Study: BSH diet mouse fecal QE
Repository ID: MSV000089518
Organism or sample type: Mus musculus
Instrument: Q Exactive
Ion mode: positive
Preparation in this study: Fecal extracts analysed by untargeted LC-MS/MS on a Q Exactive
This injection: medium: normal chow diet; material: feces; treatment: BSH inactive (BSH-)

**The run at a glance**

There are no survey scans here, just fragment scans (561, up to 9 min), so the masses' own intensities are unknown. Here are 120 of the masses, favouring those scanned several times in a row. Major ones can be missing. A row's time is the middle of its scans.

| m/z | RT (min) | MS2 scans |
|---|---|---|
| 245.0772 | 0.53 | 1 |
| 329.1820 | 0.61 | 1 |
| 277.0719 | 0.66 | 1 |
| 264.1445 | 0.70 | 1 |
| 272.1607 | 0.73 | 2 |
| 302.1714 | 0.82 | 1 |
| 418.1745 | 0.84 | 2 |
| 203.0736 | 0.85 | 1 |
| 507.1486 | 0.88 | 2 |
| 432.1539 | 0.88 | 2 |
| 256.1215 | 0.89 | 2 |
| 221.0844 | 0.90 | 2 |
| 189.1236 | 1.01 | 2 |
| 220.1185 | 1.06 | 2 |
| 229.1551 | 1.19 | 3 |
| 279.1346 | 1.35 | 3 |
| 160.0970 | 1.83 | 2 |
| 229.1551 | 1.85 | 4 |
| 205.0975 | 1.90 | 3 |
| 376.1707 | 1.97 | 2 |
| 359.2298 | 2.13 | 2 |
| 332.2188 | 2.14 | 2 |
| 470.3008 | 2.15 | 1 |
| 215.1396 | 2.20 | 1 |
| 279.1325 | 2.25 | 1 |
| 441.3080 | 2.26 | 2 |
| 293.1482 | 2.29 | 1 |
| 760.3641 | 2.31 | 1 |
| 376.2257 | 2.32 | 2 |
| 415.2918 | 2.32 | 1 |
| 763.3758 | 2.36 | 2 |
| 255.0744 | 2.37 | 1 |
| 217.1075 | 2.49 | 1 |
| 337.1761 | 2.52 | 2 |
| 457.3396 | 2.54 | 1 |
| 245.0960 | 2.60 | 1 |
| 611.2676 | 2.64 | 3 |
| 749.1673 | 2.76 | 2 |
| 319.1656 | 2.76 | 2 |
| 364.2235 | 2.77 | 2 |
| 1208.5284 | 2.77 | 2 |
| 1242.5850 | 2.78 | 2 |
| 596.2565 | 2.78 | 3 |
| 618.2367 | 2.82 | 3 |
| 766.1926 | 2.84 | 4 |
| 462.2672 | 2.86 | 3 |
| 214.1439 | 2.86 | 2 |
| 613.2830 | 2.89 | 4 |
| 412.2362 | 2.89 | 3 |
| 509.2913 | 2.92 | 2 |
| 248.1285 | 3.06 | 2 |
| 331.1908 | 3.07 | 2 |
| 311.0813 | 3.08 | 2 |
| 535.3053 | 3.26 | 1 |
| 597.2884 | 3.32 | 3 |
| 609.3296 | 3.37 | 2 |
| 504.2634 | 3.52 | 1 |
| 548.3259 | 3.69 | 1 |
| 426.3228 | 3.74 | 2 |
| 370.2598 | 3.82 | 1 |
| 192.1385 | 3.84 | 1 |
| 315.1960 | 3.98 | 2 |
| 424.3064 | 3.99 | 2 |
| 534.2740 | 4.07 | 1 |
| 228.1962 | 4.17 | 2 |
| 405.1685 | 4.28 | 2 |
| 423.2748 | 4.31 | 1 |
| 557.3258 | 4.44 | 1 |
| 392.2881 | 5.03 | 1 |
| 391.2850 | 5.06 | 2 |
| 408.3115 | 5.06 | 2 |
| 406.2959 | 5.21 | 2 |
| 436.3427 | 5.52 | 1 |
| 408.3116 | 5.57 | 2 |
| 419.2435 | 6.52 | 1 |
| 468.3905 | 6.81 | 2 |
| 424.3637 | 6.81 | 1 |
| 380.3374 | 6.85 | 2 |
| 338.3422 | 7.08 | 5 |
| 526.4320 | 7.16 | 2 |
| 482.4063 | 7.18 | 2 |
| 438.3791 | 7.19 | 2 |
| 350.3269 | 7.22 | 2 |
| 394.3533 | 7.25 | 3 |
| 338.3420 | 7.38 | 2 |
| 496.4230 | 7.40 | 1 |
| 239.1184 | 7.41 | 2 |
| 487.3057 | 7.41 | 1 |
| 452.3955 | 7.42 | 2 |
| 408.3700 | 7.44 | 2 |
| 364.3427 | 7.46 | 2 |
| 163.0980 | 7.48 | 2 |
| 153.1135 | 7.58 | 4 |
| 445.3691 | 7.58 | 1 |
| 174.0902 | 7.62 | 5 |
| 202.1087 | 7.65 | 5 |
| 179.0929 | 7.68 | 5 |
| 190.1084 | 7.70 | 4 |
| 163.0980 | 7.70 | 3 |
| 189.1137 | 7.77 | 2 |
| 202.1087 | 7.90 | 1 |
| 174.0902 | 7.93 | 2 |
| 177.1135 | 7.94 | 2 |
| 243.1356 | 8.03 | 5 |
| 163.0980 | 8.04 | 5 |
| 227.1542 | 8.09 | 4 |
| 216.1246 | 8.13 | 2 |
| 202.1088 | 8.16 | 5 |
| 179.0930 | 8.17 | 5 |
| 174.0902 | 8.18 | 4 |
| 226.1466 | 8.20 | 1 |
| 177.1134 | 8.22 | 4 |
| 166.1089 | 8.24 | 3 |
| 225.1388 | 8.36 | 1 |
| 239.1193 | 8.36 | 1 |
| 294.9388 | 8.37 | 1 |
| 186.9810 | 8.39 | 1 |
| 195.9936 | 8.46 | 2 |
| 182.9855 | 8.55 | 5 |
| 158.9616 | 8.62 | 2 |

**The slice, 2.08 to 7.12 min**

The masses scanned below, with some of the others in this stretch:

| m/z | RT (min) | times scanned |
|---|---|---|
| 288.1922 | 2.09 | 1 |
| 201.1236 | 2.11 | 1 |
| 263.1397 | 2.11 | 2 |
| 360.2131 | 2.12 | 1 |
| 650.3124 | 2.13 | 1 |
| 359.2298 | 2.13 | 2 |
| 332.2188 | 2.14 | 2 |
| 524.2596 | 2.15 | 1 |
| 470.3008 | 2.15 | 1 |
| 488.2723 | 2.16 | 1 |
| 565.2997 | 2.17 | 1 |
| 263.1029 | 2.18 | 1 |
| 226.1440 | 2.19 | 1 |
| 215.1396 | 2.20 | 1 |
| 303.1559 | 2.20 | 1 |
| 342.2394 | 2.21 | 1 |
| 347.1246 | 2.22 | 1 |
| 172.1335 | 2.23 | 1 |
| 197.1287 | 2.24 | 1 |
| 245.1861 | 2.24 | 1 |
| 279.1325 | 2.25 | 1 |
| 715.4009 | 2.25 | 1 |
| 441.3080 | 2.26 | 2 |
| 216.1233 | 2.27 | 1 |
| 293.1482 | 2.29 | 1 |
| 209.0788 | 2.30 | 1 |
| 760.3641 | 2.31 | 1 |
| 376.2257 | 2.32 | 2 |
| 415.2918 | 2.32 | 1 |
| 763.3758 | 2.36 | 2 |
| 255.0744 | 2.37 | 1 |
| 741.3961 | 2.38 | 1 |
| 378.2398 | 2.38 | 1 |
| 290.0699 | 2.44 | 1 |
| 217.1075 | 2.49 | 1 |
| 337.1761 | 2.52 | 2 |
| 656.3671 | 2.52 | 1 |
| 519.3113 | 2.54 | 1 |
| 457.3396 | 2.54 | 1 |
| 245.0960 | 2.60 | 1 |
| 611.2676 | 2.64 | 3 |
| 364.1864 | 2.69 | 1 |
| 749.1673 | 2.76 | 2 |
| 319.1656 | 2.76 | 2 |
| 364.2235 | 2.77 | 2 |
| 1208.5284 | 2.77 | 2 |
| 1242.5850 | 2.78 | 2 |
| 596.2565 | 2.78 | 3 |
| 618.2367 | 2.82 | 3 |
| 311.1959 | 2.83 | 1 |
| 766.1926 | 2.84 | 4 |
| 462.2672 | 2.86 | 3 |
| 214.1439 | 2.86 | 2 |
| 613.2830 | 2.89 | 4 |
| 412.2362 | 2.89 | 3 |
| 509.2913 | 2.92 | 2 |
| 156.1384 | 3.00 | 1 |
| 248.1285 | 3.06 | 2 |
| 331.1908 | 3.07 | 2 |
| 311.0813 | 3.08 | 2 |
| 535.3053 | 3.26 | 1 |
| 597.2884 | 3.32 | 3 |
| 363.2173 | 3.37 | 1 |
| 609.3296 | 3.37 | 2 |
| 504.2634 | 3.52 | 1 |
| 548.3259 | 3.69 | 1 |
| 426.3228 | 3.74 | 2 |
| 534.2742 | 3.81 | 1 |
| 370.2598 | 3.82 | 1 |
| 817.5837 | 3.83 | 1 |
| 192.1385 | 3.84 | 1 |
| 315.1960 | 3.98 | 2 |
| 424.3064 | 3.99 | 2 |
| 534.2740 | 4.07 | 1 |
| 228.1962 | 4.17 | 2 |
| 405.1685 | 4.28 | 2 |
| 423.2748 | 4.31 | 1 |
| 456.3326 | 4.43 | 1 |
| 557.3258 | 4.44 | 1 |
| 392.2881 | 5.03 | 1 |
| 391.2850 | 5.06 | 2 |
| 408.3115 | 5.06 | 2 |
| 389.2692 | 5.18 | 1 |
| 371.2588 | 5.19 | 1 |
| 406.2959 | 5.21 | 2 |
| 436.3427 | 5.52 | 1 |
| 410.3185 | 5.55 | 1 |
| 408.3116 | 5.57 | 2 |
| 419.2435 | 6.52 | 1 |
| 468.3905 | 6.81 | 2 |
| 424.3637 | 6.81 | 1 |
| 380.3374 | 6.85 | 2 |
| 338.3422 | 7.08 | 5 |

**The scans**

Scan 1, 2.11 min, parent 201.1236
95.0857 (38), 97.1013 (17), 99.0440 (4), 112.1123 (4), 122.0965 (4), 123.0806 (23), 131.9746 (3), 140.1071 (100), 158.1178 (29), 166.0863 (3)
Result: The ion is C9H17N2O3+.
Fragment ions:
m/z 158.1178 C8H16NO2+ (HNCO lost)
m/z 140.1071 C8H14NO+ (CH3NO2 lost)
m/z 123.0806 C8H11O+ (CH6N2O2 lost)
m/z 122.0965 C8H12N+ (CH5NO3 lost)
m/z 112.1123 C7H14N+ (C2H3NO3 lost)
m/z 97.1013 C7H13+
m/z 95.0857 C7H11+

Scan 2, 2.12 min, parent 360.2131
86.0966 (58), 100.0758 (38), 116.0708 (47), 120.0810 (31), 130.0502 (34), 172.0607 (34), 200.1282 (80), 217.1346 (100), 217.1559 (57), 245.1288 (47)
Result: Likely formula C16H29N3O6 ([M+H]+, ion C16H30N3O6+).
Fragment ions:
m/z 245.1288 C14H17N2O2+
m/z 217.1559 C10H21N2O3+
m/z 217.1346 C13H17N2O+
m/z 200.1282 C10H18NO3+
m/z 172.0607 C7H10NO4+
m/z 130.0502 C5H8NO3+
m/z 120.0810 C8H10N+
m/z 116.0708 C5H10NO2+
m/z 100.0758 C5H10NO+
m/z 86.0966 C5H12N+

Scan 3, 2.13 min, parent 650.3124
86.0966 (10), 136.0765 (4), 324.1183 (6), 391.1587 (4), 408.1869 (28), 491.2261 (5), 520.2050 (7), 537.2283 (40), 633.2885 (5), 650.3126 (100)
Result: Likely formula C27H45N7O10 ([M+Na]+, ion C27H45N7NaO10+).
Fragment ions:
m/z 650.3126 C27H45N7NaO10+ (precursor)
m/z 633.2885 C27H42N6NaO10+ (NH3 lost)
m/z 537.2283 C21H34N6NaO9+
m/z 136.0765 C8H10NO+
m/z 86.0966 C5H12N+

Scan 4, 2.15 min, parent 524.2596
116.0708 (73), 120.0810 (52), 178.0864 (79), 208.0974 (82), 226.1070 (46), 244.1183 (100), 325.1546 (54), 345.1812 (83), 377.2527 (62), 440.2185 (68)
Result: Small ions: 120.0810 C8H10N+, 116.0708 C5H10NO2+. Often a marker: 120.0810 (phenylalanine immonium); isomers are possible. Tentative formulas, best first: C25H38N3O9+, score 0.15.

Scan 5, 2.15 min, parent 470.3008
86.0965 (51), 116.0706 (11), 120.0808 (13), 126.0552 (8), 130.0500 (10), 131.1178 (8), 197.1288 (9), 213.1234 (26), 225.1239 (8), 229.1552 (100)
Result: Small ions: 131.1178 C6H15N2O+, 130.0500 C5H8NO3+, 126.0552 C6H8NO2+, 120.0808 C8H10N+, 116.0706 C5H10NO2+, 86.0965 C5H12N+. Often a marker: 86.0965 (leucine or isoleucine immonium); isomers are possible.

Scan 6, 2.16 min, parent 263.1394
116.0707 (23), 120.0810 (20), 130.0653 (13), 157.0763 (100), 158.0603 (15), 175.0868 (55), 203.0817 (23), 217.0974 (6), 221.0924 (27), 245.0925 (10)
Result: Best ion formula, uncertain: C14H19N2O3+.
Fragment ions:
m/z 221.0924 C11H13N2O3+ (C3H6 lost)
m/z 217.0974 C12H13N2O2+ (C2H6O lost)
m/z 203.0817 C11H11N2O2+ (C3H8O lost)
m/z 175.0868 C10H11N2O+ (C4H8O2 lost)
m/z 158.0603 C10H8NO+
m/z 157.0763 C10H9N2+
m/z 130.0653 C9H8N+
m/z 120.0810 C8H10N+
m/z 116.0707 C5H10NO2+

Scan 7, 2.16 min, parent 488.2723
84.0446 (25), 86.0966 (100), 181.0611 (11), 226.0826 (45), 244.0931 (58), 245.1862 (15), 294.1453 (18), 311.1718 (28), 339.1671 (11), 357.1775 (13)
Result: Likely formula C21H37N5O8 ([M+H]+, ion C21H38N5O8+). Class: Polypeptides.
Fragment ions:
m/z 357.1775 C15H25N4O6+
m/z 339.1671 C15H23N4O5+
m/z 311.1718 C14H23N4O4+
m/z 294.1453 C14H20N3O4+
m/z 245.1862 C12H25N2O3+
m/z 244.0931 C9H14N3O5+
m/z 226.0826 C9H12N3O4+
m/z 181.0611 C8H9N2O3+
m/z 86.0966 C5H12N+
m/z 84.0446 C4H6NO+

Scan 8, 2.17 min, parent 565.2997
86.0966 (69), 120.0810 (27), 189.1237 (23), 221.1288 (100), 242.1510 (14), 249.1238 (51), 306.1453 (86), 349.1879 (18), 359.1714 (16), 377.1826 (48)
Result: Likely formula C26H40N6O8 ([M+H]+, ion C26H41N6O8+). Class: Polypeptides.
Fragment ions:
m/z 377.1826 C18H25N4O5+
m/z 349.1879 C17H25N4O4+
m/z 306.1453 C15H20N3O4+
m/z 249.1238 C13H17N2O3+
m/z 242.1510 C11H20N3O3+
m/z 221.1288 C12H17N2O2+
m/z 189.1237 C8H17N2O3+
m/z 120.0810 C8H10N+
m/z 86.0966 C5H12N+

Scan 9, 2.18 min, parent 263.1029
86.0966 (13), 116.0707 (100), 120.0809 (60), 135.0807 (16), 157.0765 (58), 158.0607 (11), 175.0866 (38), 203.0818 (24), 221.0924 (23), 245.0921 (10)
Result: The ion is C13H15N2O4+.
Chance of each structure for C13H14N2O4 [M+H]+:
CC(=O)N1C(C(=O)O)CC2(O)c3ccccc3NC12 (15%)
none of these (85%)
Fragment ions:
m/z 245.0921 C13H13N2O3+ (H2O lost)
m/z 221.0924 C11H13N2O3+ (C2H2O lost)
m/z 203.0818 C11H11N2O2+ (C2H4O2 lost)
m/z 175.0866 C10H11N2O+ (C3H4O3 lost)
m/z 158.0607 C10H8NO+
m/z 157.0765 C10H9N2+
m/z 135.0807 C9H11O+
m/z 120.0809 C8H10N+
m/z 116.0707 C5H10NO2+

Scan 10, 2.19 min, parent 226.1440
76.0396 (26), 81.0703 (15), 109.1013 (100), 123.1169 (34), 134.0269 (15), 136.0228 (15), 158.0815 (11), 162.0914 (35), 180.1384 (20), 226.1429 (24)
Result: Likely formula C12H19NO3 ([M+H]+, ion C12H20NO3+). Class: Carboxylic acids and derivatives.
Fragment ions:
m/z 226.1429 C12H20NO3+ (precursor)
m/z 180.1384 C11H18NO+ (CH2O2 lost)
m/z 162.0914 C10H12NO+
m/z 158.0815 C7H12NO3+ (C5H8 lost)
m/z 123.1169 C9H15+
m/z 109.1013 C8H13+
m/z 81.0703 C6H9+
m/z 76.0396 C2H6NO2+

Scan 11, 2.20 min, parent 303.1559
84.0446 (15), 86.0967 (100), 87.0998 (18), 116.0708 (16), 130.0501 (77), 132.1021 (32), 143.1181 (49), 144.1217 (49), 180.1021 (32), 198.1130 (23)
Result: Likely formula C13H22N2O6 ([M+H]+, ion C13H23N2O6+). Class: Carboxylic acids and derivatives.
Chance of each structure for C13H22N2O6 [M+H]+:
CC(=O)NC(CCC(=O)NC(CC(C)C)C(=O)O)C(=O)O (in silico) (14%)
CCC(C)C(NC(=O)CCC(NC(C)=O)C(=O)O)C(=O)O (in silico) (7%)
none of these (79%)
Fragment ions:
m/z 198.1130 C10H16NO3+
m/z 180.1021 C10H14NO2+
m/z 143.1181 C7H15N2O+
m/z 132.1021 C6H14NO2+
m/z 130.0501 C5H8NO3+
m/z 116.0708 C5H10NO2+
m/z 86.0967 C5H12N+
m/z 84.0446 C4H6NO+

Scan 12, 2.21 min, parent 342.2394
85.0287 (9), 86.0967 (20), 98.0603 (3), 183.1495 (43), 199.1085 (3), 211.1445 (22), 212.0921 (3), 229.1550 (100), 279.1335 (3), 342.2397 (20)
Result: C17H31N3O4, [M+H]+: diprotin A or an isomer (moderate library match). CCC(C)C(N)C(=O)N1CCCC1C(=O)NC(C(=O)O)C(C)CC.
Fragment ions:
m/z 342.2397 C17H32N3O4+ (precursor)
m/z 229.1550 C11H21N2O3+
m/z 211.1445 C11H19N2O2+
m/z 183.1495 C10H19N2O+
m/z 98.0603 C5H8NO+
m/z 86.0967 C5H12N+

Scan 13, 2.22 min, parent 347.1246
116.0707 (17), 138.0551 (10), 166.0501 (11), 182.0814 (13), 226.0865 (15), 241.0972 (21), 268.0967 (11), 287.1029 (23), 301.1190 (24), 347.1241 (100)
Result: Likely formula C17H18N2O6 ([M+H]+, ion C17H19N2O6+).
Fragment ions:
m/z 347.1241 C17H19N2O6+ (precursor)
m/z 301.1190 C16H17N2O4+ (CH2O2 lost)
m/z 287.1029 C15H15N2O4+ (C2H4O2 lost)
m/z 268.0967 C16H14NO3+ (CH5NO3 lost)
m/z 241.0972 C14H13N2O2+
m/z 226.0865 C14H12NO2+
m/z 182.0814 C9H12NO3+
m/z 166.0501 C8H8NO3+
m/z 138.0551 C7H8NO2+
m/z 116.0707 C5H10NO2+

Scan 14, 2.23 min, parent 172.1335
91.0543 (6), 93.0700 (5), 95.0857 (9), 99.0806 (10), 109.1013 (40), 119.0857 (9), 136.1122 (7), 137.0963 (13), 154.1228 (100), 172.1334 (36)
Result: C9H17NO2, seen as [M+H]+. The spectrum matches gabapentin, NCC1(CC(=O)O)CCCCC1 (MSI level 2). Compound class: Carboxylic acids and derivatives.
Fragment ions:
m/z 172.1334 C9H18NO2+ (precursor)
m/z 154.1228 C9H16NO+ (H2O lost)
m/z 137.0963 C9H13O+ (H2O + NH3 lost)
m/z 136.1122 C9H14N+ (2 H2O lost)
m/z 119.0857 C9H11+ (2 H2O + NH3 lost)
m/z 109.1013 C8H13+ (CH5NO2 lost)
m/z 95.0857 C7H11+ (C2H7NO2 lost)
m/z 93.0700 C7H9+
m/z 91.0543 C7H7+

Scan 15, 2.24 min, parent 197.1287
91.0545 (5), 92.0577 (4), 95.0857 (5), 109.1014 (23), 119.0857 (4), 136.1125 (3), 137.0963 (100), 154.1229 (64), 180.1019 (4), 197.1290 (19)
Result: The ion is C10H17N2O2+.
Fragment ions:
m/z 197.1290 C10H17N2O2+ (precursor)
m/z 154.1229 C9H16NO+ (HNCO lost)
m/z 137.0963 C9H13O+ (CH4N2O lost)
m/z 119.0857 C9H11+ (CH6N2O2 lost)
m/z 109.1014 C8H13+ (C2H4N2O2 lost)
m/z 95.0857 C7H11+
m/z 91.0545 C7H7+

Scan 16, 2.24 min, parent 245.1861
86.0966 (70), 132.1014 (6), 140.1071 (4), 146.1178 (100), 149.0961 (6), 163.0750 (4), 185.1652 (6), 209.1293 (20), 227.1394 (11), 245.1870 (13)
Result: Likely formula C12H24N2O3 ([M+H]+, ion C12H25N2O3+).
Chance of each structure for C12H24N2O3 [M+H]+:
COC(=O)C(CC(C)C)NC(=O)C(N)C(C)C (12%)
none of these (88%)
Fragment ions:
m/z 245.1870 C12H25N2O3+ (precursor)
m/z 185.1652 C10H21N2O+ (C2H4O2 lost)
m/z 149.0961 C10H13O+
m/z 146.1178 C7H16NO2+ (C5H9NO lost)
m/z 132.1014 C6H14NO2+
m/z 86.0966 C5H12N+

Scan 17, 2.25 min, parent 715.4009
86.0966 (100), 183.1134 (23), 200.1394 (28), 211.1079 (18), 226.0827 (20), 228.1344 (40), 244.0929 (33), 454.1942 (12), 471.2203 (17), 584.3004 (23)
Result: Best ion formula, uncertain: C31H55N8O11+.
Fragment ions:
m/z 471.2203 C19H31N6O8+
m/z 454.1942 C19H28N5O8+
m/z 244.0929 C9H14N3O5+
m/z 228.1344 C10H18N3O3+
m/z 226.0827 C9H12N3O4+
m/z 211.1079 C10H15N2O3+
m/z 200.1394 C9H18N3O2+
m/z 183.1134 C9H15N2O2+
m/z 86.0966 C5H12N+

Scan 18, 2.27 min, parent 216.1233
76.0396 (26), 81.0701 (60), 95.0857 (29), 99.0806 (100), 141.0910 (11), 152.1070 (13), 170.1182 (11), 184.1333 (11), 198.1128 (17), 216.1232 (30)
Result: Likely formula C10H17NO4 ([M+H]+, ion C10H18NO4+). Class: Carboxylic acids and derivatives.
Chance of each structure for C10H17NO4 [M+H]+:
CC1CCCC(CC(=O)NCC(=O)O)O1 (in silico) (15%)
none of these (85%)
Fragment ions:
m/z 216.1232 C10H18NO4+ (precursor)
m/z 198.1128 C10H16NO3+ (H2O lost)
m/z 170.1182 C9H16NO2+ (CH2O2 lost)
m/z 152.1070 C9H14NO+ (CH2O2 + H2O lost)
m/z 141.0910 C8H13O2+ (C2H5NO2 lost)
m/z 99.0806 C6H11O+
m/z 95.0857 C7H11+
m/z 81.0701 C6H9+
m/z 76.0396 C2H6NO2+

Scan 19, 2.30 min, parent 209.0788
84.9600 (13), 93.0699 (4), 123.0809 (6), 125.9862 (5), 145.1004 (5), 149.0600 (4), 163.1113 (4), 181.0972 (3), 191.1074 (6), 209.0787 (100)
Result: The ion is C9H14NaO4+. Another ion of the same compound would help confirm this.

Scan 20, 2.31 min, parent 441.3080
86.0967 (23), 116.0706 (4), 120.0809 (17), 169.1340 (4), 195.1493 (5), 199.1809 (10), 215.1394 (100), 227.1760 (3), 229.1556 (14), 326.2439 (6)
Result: Likely formula C22H40N4O5 ([M+H]+, ion C22H41N4O5+). Class: Polypeptides.
Chance of each structure for C22H40N4O5 [M+H]+:
CC(C)CC(N)C(=O)NC(CC(C)C)C(=O)N1CCCC1C(=O)NC(C(=O)O)C(C)C (in silico) (5%)
CCC(C)C(NC(=O)C(N)CC(C)C)C(=O)N1CCCC1C(=O)NC(C(=O)O)C(C)C (in silico) (3%)
CCC(C)C(N)C(=O)NC(CC(C)C)C(=O)N1CCCC1C(=O)NC(C(=O)O)C(C)C (in silico) (3%)
none of these (89%)
Fragment ions:
m/z 326.2439 C17H32N3O3+
m/z 229.1556 C11H21N2O3+
m/z 215.1394 C10H19N2O3+
m/z 199.1809 C11H23N2O+
m/z 195.1493 C11H19N2O+
m/z 169.1340 C9H17N2O+
m/z 120.0809 C8H10N+
m/z 116.0706 C5H10NO2+
m/z 86.0967 C5H12N+

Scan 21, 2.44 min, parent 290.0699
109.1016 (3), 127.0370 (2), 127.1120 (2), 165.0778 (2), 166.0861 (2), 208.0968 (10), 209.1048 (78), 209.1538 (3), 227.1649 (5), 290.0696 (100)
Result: Tentative formulas, best first: C11H16NO6S+, score 0.65. Top candidate: [M+H]+ of C11H15NO6S.

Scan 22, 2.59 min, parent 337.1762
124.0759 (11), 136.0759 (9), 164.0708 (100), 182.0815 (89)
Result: The ion is C17H25N2O5+. Another ion of the same compound would help confirm this.
Fragment ions:
m/z 182.0815 C9H12NO3+
m/z 164.0708 C9H10NO2+
m/z 136.0759 C8H10NO+
m/z 124.0759 C7H10NO+

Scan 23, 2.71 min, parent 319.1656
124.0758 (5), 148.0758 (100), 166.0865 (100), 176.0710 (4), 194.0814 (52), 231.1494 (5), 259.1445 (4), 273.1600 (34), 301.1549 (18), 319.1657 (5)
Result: The ion is C17H23N2O4+.
Fragment ions:
m/z 319.1657 C17H23N2O4+ (precursor)
m/z 301.1549 C17H21N2O3+ (H2O lost)
m/z 273.1600 C16H21N2O2+ (CH2O2 lost)
m/z 259.1445 C15H19N2O2+ (C2H4O2 lost)
m/z 231.1494 C14H19N2O+ (C3H4O3 lost)
m/z 194.0814 C10H12NO3+
m/z 176.0710 C10H10NO2+
m/z 166.0865 C9H12NO2+
m/z 148.0758 C9H10NO+
m/z 124.0758 C7H10NO+

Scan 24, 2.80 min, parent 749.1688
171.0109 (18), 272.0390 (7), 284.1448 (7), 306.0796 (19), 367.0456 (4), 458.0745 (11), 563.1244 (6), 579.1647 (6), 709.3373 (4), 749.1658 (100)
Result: The ion is C37H37N2O9S3+. Class: Benzene and substituted derivatives.
Fragment ions:
m/z 749.1658 C37H37N2O9S3+ (precursor)
m/z 458.0745 C22H20NO6S2+
m/z 306.0796 C15H16NO4S+
m/z 171.0109 C7H7O3S+

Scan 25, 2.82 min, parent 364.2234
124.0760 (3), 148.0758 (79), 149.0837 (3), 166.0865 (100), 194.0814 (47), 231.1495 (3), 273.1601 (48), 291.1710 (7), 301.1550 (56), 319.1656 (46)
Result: Level 4: C19H29N3O4 | [M+H]+.
Fragment ions:
m/z 319.1656 C17H23N2O4+ (C2H7N lost)
m/z 301.1550 C17H21N2O3+
m/z 291.1710 C16H23N2O3+ (C3H7NO lost)
m/z 273.1601 C16H21N2O2+ (C3H9NO2 lost)
m/z 194.0814 C10H12NO3+
m/z 166.0865 C9H12NO2+
m/z 148.0758 C9H10NO+

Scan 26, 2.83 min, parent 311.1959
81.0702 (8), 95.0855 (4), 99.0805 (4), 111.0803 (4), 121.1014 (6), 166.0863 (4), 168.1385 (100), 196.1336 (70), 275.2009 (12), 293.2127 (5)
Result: Likely formula C16H26N2O4 ([M+H]+, ion C16H27N2O4+).
Fragment ions:
m/z 196.1336 C11H18NO2+
m/z 168.1385 C10H18NO+
m/z 166.0863 C9H12NO2+
m/z 121.1014 C9H13+
m/z 111.0803 C7H11O+
m/z 95.0855 C7H11+
m/z 81.0702 C6H9+

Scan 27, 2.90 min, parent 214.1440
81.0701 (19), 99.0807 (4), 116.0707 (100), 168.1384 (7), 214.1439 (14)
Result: Likely formula C11H19NO3 ([M+H]+, ion C11H20NO3+). Class: Carboxylic acids and derivatives.
Chance of each structure for C11H19NO3 [M+H]+:
1-(4-methylpentanoyl)pyrrolidine-2-carboxylic acid, CC(C)CCC(=O)N1CCCC1C(=O)O (in silico) (10%)
1-hexanoylpyrrolidine-2-carboxylic acid, CCCCCC(=O)N1CCCC1C(=O)O (4%)
none of these (86%)
Fragment ions:
m/z 214.1439 C11H20NO3+ (precursor)
m/z 168.1384 C10H18NO+ (CH2O2 lost)
m/z 116.0707 C5H10NO2+ (C6H10O lost)
m/z 81.0701 C6H9+

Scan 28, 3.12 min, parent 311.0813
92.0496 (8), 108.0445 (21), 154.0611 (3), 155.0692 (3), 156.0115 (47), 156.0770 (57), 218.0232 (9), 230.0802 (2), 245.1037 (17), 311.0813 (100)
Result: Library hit: Sulfadimethoxine; C12H14N4O4S; [M+H]+; COc1cc(NS(=O)(=O)c2ccc(N)cc2)nc(OC)n1. No standard was run, so an isomer is possible.
Fragment ions:
m/z 311.0813 C12H15N4O4S+ (precursor)
m/z 245.1037 C12H13N4O2+ (H2O2S lost)
m/z 218.0232 C6H8N3O4S+ (C6H7N lost)
m/z 156.0770 C6H10N3O2+
m/z 156.0115 C6H6NO2S+
m/z 154.0611 C6H8N3O2+
m/z 108.0445 C6H6NO+
m/z 92.0496 C6H6N+

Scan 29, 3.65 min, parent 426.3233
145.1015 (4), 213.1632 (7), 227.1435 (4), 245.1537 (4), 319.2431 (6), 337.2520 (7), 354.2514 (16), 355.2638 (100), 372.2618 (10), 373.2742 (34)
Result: [M+NH4]+ of C24H40O5; best candidate, uncertain: Muricholic acid, CC(CCC(=O)O)C1CCC2C3C(O)C(O)C4CC(O)CCC4(C)C3CCC12C. Class: Steroids and steroid derivatives.
Chance of each structure for C24H40O5 [M+NH4]+:
Muricholic acid, CC(CCC(=O)O)C1CCC2C3C(O)C(O)C4CC(O)CCC4(C)C3CCC12C (70%)
CC(CCC(=O)O)C1CCC2C3C(O)CC4CC(O)CCC4(C)C3C(O)CC12C (5%)
none of these (25%)
Fragment ions:
m/z 373.2742 C24H37O3+ (2 H2O + NH3 lost)
m/z 355.2638 C24H35O2+
m/z 337.2520 C24H33O+
m/z 213.1632 C16H21+

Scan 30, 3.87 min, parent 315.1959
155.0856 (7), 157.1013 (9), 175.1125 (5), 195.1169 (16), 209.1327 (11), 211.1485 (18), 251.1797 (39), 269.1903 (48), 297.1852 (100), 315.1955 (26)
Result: Likely formula C20H26O3 ([M+H]+, ion C20H27O3+). Class: Prenol lipids.
Fragment ions:
m/z 315.1955 C20H27O3+ (precursor)
m/z 297.1852 C20H25O2+ (H2O lost)
m/z 269.1903 C19H25O+ (CH2O2 lost)
m/z 251.1797 C19H23+ (CH2O2 + H2O lost)
m/z 211.1485 C16H19+
m/z 209.1327 C16H17+
m/z 195.1169 C15H15+
m/z 175.1125 C12H15O+
m/z 157.1013 C12H13+
m/z 155.0856 C12H11+

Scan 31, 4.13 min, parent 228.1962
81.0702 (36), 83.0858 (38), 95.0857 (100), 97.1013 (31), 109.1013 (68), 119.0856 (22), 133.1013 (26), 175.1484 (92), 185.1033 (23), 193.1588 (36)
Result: The ion is C13H26NO2+.
Fragment ions:
m/z 193.1588 C13H21O+ (H2O + NH3 lost)
m/z 175.1484 C13H19+ (2 H2O + NH3 lost)
m/z 133.1013 C10H13+
m/z 119.0856 C9H11+
m/z 109.1013 C8H13+
m/z 97.1013 C7H13+
m/z 95.0857 C7H11+
m/z 83.0858 C6H11+
m/z 81.0702 C6H9+

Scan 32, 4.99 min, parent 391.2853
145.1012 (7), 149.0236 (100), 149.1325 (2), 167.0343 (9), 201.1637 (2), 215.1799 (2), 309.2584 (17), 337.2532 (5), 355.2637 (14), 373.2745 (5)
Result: Formula C24H38O4, ion [M+H]+. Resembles 12-Ketolithocholic acid (CC(CCC(=O)O)C1CCC2C3CCC4CC(O)CCC4(C)C3CC(=O)C12C) but not peak for peak; possibly an isomer.
Fragment ions:
m/z 373.2745 C24H37O3+ (H2O lost)
m/z 355.2637 C24H35O2+ (2 H2O lost)
m/z 337.2532 C24H33O+ (3 H2O lost)
m/z 309.2584 C23H33+
m/z 215.1799 C16H23+
m/z 201.1637 C15H21+
m/z 167.0343 C8H7O4+
m/z 149.1325 C11H17+
m/z 149.0236 C8H5O3+
m/z 145.1012 C11H13+

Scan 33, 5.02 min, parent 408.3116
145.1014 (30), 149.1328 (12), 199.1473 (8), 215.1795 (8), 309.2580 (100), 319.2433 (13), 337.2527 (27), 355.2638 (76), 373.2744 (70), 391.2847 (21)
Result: Appears at about the same time as scan 32, and the two masses fit one molecule, C24H38O4, as [M+H]+ there and [M+NH4]+ here. C24H38O4, [M+NH4]+: 12-Ketolithocholic acid or an isomer (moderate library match). CC(CCC(=O)O)C1CCC2C3CCC4CC(O)CCC4(C)C3CC(=O)C12C.
Fragment ions:
m/z 391.2847 C24H39O4+ (NH3 lost)
m/z 373.2744 C24H37O3+ (H2O + NH3 lost)
m/z 355.2638 C24H35O2+ (2 H2O + NH3 lost)
m/z 337.2527 C24H33O+
m/z 309.2580 C23H33+
m/z 215.1795 C16H23+
m/z 149.1328 C11H17+
m/z 145.1014 C11H13+

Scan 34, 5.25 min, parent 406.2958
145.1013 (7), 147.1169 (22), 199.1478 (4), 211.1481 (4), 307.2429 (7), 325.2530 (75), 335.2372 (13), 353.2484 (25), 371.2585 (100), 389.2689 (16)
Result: The ion is C24H40NO4+.
Fragment ions:
m/z 389.2689 C24H37O4+ (NH3 lost)
m/z 371.2585 C24H35O3+ (H2O + NH3 lost)
m/z 353.2484 C24H33O2+ (2 H2O + NH3 lost)
m/z 335.2372 C24H31O+
m/z 325.2530 C23H33O+
m/z 307.2429 C23H31+
m/z 211.1481 C16H19+
m/z 199.1478 C15H19+
m/z 147.1169 C11H15+
m/z 145.1013 C11H13+

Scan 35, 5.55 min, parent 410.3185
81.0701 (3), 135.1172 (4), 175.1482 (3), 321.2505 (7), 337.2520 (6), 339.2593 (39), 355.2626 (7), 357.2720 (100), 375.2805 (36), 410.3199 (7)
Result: Best ion formula, uncertain: C24H42NO4+. What was isolated is the M+2 isotope of that ion.

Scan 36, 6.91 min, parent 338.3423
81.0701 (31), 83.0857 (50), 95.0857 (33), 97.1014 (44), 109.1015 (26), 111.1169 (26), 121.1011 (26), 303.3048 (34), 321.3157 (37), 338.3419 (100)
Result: Likely formula C22H43NO ([M+H]+, ion C22H44NO+).
Fragment ions:
m/z 338.3419 C22H44NO+ (precursor)
m/z 321.3157 C22H41O+ (NH3 lost)
m/z 303.3048 C22H39+ (H2O + NH3 lost)
m/z 121.1011 C9H13+
m/z 111.1169 C8H15+
m/z 109.1015 C8H13+
m/z 97.1014 C7H13+
m/z 95.0857 C7H11+
m/z 83.0857 C6H11+
m/z 81.0701 C6H9+

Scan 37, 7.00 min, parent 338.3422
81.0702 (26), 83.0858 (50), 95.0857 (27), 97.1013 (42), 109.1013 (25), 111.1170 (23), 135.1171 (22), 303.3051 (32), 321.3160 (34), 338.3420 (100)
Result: Likely formula C22H43NO ([M+H]+, ion C22H44NO+). Class: Fatty Acyls.
Fragment ions:
m/z 338.3420 C22H44NO+ (precursor)
m/z 321.3160 C22H41O+ (NH3 lost)
m/z 303.3051 C22H39+ (H2O + NH3 lost)
m/z 135.1171 C10H15+
m/z 111.1170 C8H15+
m/z 109.1013 C8H13+
m/z 97.1013 C7H13+
m/z 95.0857 C7H11+
m/z 83.0858 C6H11+
m/z 81.0702 C6H9+

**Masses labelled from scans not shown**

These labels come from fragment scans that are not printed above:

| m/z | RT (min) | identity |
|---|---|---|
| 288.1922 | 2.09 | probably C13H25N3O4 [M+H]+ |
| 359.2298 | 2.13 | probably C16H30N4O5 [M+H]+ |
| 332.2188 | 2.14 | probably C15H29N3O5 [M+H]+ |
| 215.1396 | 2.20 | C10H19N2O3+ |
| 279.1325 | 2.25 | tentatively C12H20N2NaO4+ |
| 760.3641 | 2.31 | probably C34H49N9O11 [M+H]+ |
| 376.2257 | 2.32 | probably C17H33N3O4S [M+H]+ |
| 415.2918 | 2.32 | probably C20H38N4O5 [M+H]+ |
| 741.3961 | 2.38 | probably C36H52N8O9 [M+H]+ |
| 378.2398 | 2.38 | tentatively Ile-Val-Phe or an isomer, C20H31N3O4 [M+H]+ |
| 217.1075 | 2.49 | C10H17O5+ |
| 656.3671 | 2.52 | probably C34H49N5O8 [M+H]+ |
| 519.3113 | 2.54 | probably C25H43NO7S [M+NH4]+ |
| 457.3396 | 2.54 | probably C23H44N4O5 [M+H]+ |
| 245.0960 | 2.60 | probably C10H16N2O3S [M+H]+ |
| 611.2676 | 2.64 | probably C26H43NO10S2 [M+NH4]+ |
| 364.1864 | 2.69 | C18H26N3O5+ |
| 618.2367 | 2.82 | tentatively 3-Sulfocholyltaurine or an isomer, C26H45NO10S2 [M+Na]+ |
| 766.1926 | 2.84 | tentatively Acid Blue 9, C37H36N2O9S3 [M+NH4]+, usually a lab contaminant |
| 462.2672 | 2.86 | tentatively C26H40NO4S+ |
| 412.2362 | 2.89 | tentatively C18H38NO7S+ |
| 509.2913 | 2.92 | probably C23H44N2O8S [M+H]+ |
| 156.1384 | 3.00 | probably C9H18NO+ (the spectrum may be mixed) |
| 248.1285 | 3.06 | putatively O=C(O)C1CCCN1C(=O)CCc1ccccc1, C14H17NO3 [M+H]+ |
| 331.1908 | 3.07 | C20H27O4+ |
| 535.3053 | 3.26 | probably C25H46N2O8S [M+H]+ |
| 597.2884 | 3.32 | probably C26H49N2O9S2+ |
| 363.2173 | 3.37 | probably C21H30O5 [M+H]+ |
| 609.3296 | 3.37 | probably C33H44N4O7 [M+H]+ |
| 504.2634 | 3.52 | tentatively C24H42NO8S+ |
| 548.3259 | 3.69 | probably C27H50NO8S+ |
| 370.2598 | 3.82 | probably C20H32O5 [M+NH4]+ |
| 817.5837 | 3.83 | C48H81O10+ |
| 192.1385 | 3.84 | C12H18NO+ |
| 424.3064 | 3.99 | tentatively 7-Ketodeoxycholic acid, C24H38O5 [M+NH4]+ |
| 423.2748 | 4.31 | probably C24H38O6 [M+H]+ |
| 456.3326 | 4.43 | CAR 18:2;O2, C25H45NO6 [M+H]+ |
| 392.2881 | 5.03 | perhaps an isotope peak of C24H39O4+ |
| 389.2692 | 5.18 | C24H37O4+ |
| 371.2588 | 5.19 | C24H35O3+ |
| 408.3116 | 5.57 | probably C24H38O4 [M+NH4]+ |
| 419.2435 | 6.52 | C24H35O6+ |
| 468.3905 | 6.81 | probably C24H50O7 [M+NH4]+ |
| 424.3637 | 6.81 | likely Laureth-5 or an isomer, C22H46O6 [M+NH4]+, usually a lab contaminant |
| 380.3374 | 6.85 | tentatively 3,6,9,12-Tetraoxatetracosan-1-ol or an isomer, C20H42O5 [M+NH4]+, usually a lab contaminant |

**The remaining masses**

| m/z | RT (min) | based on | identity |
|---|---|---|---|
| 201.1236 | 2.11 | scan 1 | C9H17N2O3+ |
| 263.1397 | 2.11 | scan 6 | tentatively C14H19N2O3+ |
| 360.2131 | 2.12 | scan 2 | probably C16H29N3O6 [M+H]+ |
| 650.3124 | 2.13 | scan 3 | probably C27H45N7O10 [M+Na]+ |
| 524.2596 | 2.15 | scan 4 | unassigned |
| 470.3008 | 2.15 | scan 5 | unassigned |
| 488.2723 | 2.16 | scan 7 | probably C21H37N5O8 [M+H]+ |
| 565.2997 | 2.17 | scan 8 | probably C26H40N6O8 [M+H]+ |
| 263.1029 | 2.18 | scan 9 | C13H15N2O4+ |
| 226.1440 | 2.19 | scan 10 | probably C12H19NO3 [M+H]+ |
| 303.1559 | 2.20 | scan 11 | probably C13H22N2O6 [M+H]+ |
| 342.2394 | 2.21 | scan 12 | tentatively diprotin A or an isomer, C17H31N3O4 [M+H]+ |
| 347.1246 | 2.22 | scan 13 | probably C17H18N2O6 [M+H]+ |
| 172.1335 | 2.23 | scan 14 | putatively gabapentin, C9H17NO2 [M+H]+ |
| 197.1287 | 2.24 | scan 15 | C10H17N2O2+ |
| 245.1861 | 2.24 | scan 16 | probably C12H24N2O3 [M+H]+ |
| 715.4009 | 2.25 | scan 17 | tentatively C31H55N8O11+ |
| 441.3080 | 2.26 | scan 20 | probably C22H40N4O5 [M+H]+ |
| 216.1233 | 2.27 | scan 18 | probably C10H17NO4 [M+H]+ |
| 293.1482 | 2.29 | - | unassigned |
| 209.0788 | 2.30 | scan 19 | probably C9H14NaO4+ |
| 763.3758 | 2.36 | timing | probably [M+Na]+ of the molecule that gives 741.3961 (C36H52N8O9) |
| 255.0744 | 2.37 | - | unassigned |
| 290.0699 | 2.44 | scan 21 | unassigned |
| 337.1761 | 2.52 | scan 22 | probably C17H25N2O5+ |
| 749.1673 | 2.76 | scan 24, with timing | probably [M+H]+ of the molecule that gives 766.1926 (tentatively Acid Blue 9), usually a lab contaminant |
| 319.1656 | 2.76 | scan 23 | C17H23N2O4+ |
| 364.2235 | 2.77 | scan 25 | probably C19H29N3O4 [M+H]+ |
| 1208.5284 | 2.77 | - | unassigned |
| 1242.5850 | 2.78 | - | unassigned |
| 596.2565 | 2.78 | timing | probably [M+H]+ of the molecule that gives 618.2367 (tentatively 3-Sulfocholyltaurine or an isomer) |
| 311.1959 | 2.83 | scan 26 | probably C16H26N2O4 [M+H]+ |
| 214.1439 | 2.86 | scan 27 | probably C11H19NO3 [M+H]+ |
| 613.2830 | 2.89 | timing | probably [M+NH4]+ of the molecule that gives 618.2367 (tentatively 3-Sulfocholyltaurine or an isomer) |
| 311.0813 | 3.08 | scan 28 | putatively Sulfadimethoxine, C12H14N4O4S [M+H]+, often an added standard |
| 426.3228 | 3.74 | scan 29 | tentatively Muricholic acid, C24H40O5 [M+NH4]+ |
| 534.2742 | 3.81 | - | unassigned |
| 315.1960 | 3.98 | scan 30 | probably C20H26O3 [M+H]+ |
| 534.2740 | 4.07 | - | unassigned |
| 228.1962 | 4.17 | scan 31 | C13H26NO2+ |
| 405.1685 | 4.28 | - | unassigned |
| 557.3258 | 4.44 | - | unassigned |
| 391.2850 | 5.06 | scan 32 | tentatively 12-Ketolithocholic acid or an isomer, C24H38O4 [M+H]+ |
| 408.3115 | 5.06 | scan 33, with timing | probably [M+NH4]+ of the molecule that gives 391.2850 (tentatively 12-Ketolithocholic acid or an isomer) |
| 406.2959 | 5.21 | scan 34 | C24H40NO4+ |
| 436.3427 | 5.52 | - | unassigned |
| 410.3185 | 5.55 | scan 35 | perhaps an isotope peak of C24H42NO4+ |
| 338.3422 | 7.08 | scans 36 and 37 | probably C22H43NO [M+H]+ |

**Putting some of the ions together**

- At 2.38 min, 2 masses probably come from one molecule, C36H52N8O9: 741.3961 [M+H]+ and 763.3758 [M+Na]+.
- At 2.82 min, 3 masses probably come from one molecule, tentatively 3-Sulfocholyltaurine or an isomer (C26H45NO10S2): 618.2367 [M+Na]+, 596.2565 [M+H]+ and 613.2830 [M+NH4]+.
- At 2.84 min, 2 masses probably come from one molecule, tentatively Acid Blue 9 (C37H36N2O9S3), usually a lab contaminant: 766.1926 [M+NH4]+ and 749.1673 [M+H]+.
- At 5.06 min, 2 masses probably come from one molecule, tentatively 12-Ketolithocholic acid or an isomer (C24H38O4): 391.2850 [M+H]+ and 408.3115 [M+NH4]+.